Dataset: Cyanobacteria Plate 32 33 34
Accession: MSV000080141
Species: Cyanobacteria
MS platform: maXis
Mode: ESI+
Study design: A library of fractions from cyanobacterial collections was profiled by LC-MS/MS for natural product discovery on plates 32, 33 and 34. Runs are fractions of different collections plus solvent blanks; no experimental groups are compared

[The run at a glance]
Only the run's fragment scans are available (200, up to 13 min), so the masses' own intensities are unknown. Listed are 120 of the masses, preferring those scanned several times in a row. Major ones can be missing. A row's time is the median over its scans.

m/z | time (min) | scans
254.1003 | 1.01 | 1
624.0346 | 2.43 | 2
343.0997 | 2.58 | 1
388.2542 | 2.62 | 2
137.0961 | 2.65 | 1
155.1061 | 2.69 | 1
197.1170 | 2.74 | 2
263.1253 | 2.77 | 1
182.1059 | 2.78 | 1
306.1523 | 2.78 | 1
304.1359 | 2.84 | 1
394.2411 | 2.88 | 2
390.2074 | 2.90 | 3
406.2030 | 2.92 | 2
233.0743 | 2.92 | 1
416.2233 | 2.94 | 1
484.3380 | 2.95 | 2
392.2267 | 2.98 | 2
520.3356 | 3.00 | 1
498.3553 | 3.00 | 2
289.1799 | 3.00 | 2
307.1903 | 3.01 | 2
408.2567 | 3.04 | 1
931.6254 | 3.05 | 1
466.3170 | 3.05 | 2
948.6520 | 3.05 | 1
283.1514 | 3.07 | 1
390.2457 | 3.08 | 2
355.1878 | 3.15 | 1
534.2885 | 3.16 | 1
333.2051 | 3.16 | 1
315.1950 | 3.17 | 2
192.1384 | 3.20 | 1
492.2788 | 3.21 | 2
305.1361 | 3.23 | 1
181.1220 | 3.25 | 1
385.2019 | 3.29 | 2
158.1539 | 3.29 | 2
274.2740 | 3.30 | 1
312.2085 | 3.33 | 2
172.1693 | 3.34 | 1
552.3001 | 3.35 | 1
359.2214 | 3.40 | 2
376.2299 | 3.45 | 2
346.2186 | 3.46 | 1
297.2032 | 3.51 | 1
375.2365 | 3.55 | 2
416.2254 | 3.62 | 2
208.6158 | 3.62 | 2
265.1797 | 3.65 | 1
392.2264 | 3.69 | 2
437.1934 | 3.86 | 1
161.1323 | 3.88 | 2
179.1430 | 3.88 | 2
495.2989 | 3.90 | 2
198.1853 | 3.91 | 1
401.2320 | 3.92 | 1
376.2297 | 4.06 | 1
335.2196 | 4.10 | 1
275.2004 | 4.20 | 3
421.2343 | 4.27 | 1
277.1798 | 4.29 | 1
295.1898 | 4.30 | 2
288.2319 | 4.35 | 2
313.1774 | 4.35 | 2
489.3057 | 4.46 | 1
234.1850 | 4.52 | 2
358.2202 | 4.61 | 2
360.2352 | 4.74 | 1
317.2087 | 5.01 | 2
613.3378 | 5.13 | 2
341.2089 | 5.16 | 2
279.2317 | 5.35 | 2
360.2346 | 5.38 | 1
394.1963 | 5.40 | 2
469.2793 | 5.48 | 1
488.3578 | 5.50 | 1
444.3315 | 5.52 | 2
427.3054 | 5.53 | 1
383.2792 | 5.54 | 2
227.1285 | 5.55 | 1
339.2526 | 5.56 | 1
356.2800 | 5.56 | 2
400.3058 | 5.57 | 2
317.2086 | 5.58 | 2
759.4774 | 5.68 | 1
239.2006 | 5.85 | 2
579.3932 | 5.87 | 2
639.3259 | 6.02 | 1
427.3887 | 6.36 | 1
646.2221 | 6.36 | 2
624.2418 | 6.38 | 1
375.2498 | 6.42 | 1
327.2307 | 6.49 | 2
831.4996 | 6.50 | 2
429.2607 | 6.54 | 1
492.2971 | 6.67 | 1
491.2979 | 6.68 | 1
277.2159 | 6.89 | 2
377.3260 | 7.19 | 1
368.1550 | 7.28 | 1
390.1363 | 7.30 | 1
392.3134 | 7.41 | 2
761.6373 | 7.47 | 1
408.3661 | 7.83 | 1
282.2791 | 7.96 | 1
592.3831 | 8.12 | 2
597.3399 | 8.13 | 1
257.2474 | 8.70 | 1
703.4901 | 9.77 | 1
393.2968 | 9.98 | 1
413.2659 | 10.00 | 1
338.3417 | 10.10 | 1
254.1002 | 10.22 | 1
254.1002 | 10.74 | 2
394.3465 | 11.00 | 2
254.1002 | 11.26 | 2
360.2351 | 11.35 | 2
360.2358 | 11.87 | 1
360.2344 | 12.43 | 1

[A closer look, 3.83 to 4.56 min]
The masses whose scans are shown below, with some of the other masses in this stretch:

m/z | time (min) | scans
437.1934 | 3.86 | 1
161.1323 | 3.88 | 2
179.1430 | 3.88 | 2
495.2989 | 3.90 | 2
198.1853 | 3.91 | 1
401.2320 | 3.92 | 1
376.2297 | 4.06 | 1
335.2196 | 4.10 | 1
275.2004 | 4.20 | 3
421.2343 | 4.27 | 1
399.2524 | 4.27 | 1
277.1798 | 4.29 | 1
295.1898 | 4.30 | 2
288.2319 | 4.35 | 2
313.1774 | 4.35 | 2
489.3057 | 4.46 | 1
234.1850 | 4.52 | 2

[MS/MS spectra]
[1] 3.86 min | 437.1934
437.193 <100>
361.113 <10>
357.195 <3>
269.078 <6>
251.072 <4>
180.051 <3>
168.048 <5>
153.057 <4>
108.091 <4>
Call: Best ion formula, uncertain: C24H30NaO6+. A better scan would help confirm this.

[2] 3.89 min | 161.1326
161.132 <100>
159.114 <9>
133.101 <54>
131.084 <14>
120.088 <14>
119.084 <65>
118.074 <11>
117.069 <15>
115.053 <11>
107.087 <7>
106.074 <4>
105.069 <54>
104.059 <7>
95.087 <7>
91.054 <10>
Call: Ion formula C12H17+; adduct and structure open. A better scan would help confirm this. Confidence 0.97.
Candidates for C12H18O [M+H-H2O]+, with the chance of each: 0.17 1-ethenyl-2-methyl-5-prop-1-en-2-ylcyclohex-2-en-1-ol, C=CC1(O)CC(C(=C)C)CC=C1C | 0.83 other
Peaks: 91.054: C7H7+ (loss of C5H10) | 105.069: C8H9+ (loss of C4H8) | 117.069: C9H9+ (loss of C3H8) | 131.084: C10H11+ (loss of C2H6) | 133.101: C10H13+ (loss of C2H4) | 161.132: precursor

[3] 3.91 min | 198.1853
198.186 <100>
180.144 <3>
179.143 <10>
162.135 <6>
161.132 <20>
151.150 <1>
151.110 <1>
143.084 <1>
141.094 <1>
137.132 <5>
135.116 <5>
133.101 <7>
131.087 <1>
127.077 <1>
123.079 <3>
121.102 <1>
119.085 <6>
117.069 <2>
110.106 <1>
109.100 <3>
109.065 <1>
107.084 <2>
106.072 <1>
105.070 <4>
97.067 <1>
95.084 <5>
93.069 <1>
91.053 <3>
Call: Best ion formula, uncertain: C12H24NO+.

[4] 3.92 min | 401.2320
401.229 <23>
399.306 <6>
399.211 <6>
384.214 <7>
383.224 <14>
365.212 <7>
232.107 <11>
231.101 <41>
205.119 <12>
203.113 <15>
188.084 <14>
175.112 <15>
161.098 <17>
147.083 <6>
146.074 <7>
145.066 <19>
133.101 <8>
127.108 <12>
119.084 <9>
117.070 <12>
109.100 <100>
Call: Best ion formula, uncertain: C22H34NaO5+. A better scan would help confirm this.

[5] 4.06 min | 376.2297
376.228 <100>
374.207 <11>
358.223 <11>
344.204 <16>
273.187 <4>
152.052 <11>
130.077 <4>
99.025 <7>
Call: C22H34NO2S+; most likely C22H33NO2S as [M+H]+. No structure assigned. A better scan would help confirm this. Confidence 0.73.
Peaks: 130.077: C10H10+• | 152.052: C8H10NS+ | 344.204: C21H30NOS+ (loss of CH4O) | 376.228: precursor

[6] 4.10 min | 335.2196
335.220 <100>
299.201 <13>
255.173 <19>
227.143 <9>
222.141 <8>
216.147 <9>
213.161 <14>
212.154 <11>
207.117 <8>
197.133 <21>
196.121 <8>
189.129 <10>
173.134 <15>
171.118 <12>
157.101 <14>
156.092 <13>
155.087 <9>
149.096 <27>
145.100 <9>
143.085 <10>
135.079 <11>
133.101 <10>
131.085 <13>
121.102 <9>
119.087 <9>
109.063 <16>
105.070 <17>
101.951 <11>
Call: Best ion formula, uncertain: C18H32NaO4+. Confidence 0.53.
Peaks: 105.070: C8H9+ | 119.087: C9H11+ | 131.085: C10H11+ | 133.101: C10H13+ | 135.079: C7H12NaO+ | 143.085: C11H11+ | 145.100: C11H13+ | 149.096: C10H13O+ | 157.101: C12H13+ | 171.118: C13H15+ | 197.133: C15H17+ | 335.220: precursor

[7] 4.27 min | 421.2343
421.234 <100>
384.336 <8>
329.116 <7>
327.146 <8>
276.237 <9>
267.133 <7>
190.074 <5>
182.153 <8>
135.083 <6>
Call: Ion formula C25H34NaO4+; adduct and structure open. Another ion of the same compound would help confirm this.

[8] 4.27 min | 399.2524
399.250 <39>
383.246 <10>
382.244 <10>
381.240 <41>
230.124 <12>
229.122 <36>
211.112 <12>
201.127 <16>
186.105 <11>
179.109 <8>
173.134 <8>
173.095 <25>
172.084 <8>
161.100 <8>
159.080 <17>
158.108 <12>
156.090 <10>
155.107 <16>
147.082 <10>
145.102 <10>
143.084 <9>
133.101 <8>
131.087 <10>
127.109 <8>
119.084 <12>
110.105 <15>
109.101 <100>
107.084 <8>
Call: C25H35O4+; most likely C25H34O4 as [M+H]+. No structure assigned. Confidence 0.84. Likely class: Prenol lipids.
Candidates for C25H34O4 [M+H]+, with the chance of each: 0.23 Apo-12a(2)-fucoxanthinal, CC(C=O)=CC=CC=C(C)C=CC=C(C)C(=O)CC12OC1(C)CC(O)CC2(C)C | 0.18 CC(C=O)=CC=CC=C(C)C=CC=C(C)C(O)=CC(=O)C1(C)CC(O)CC1(C)C | 0.59 other
Peaks: 107.084: C8H11+ | 109.101: C8H13+ | 119.084: C9H11+ | 133.101: C10H13+ | 155.107: C9H15O2+ | 159.080: C11H11O+ | 186.105: C13H14O+• | 201.127: C14H17O+ (loss of C11H18O3) | 211.112: C15H15O+ (loss of C10H20O3) | 229.122: C15H17O2+ (loss of C10H18O2) | 381.240: C25H33O3+ (loss of H2O) | 399.250: precursor

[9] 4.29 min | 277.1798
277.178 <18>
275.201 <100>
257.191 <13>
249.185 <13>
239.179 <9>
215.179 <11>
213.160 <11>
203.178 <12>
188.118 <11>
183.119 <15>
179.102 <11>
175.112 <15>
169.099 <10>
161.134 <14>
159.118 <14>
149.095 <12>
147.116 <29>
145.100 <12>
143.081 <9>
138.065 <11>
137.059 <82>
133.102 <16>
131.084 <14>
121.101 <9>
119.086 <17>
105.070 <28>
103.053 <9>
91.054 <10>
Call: Ion formula C17H25O3+; adduct and structure open. Confidence 1.00.
Peaks: 91.054: C7H7+ (loss of C10H18O3) | 105.070: C8H9+ (loss of C9H16O3) | 119.086: C9H11+ (loss of C8H14O3) | 121.101: C9H13+ (loss of C8H12O3) | 131.084: C10H11+ (loss of C7H14O3) | 133.102: C10H13+ (loss of C7H12O3) | 137.059: C8H9O2+ (loss of C9H16O) | 147.116: C11H15+ (loss of C6H10O3) | 149.095: C10H13O+ (loss of C7H12O2) | 175.112: C12H15O+ (loss of C5H10O2) | 215.179: C16H23+ (loss of CH2O3) | 249.185: C16H25O2+ (loss of CO) | 277.178: precursor

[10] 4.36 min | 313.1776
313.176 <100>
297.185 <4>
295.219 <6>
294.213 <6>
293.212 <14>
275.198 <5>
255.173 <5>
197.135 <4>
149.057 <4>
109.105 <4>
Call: Best ion formula, uncertain: C18H26NaO3+. A better scan would help confirm this.

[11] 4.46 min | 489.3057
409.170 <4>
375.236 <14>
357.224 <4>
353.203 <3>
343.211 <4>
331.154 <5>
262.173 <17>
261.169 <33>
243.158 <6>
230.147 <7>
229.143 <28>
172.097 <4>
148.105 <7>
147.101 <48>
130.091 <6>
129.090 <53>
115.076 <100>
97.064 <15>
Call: C25H45O9+; most likely C25H44O9 as [M+H]+. No structure assigned. Confidence 0.73.
Peaks: 97.064: C6H9O+ | 115.076: C6H11O2+ | 129.090: C7H13O2+ | 147.101: C7H15O3+ | 229.143: C12H21O4+ | 243.158: C13H23O4+ | 261.169: C13H25O5+ | 262.173: C20H22+• | 343.211: C18H31O6+ (loss of C7H14O3) | 357.224: C19H33O6+ (loss of C6H12O3) | 375.236: C19H35O7+ (loss of C6H10O2)

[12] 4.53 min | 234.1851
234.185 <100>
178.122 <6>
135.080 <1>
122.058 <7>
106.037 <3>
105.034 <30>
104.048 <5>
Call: Tentatively N,N-dibutylbenzamide, CCCCN(CCCC)C(=O)c1ccccc1 (C15H23NO, [M+H]+). Confidence 0.51. Likely class: Benzene and substituted derivatives.
Candidates for C15H23NO [M+H]+, with the chance of each: 0.51 N,N-dibutylbenzamide, CCCCN(CCCC)C(=O)c1ccccc1 | 0.49 other
Peaks: 105.034: C7H5O+ (loss of C8H19N) | 135.080: C9H11O+ (loss of C6H13N) | 178.122: C11H16NO+ (loss of C4H8) | 234.185: precursor

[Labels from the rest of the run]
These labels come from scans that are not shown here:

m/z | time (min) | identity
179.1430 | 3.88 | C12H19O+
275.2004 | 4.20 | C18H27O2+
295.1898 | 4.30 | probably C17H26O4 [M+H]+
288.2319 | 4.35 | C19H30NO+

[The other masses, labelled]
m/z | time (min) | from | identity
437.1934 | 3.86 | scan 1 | tentatively C24H30NaO6+
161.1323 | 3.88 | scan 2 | probably C12H17+
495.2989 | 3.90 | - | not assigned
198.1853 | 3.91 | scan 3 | tentatively C12H24NO+
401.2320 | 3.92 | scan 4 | tentatively C22H34NaO5+
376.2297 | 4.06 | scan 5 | probably C22H33NO2S [M+H]+
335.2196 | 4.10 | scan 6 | tentatively C18H32NaO4+
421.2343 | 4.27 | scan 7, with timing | probably [M+Na]+ of the molecule that gives 399.2524 (C25H34O4)
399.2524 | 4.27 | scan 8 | probably C25H34O4 [M+H]+
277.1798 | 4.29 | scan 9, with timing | probably [M+H-H2O]+ of the molecule that gives 295.1898 (C17H26O4)
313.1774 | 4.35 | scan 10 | tentatively C18H26NaO3+
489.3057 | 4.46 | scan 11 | probably C25H44O9 [M+H]+
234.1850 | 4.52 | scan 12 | tentatively N,N-dibutylbenzamide, C15H23NO [M+H]+, usually a lab contaminant

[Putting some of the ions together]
- At 4.27 min, 2 masses probably come from one molecule, C25H34O4: 399.2524 [M+H]+ and 421.2343 [M+Na]+.
- At 4.30 min, 2 masses probably come from one molecule, C17H26O4: 295.1898 [M+H]+ and 277.1798 [M+H-H2O]+.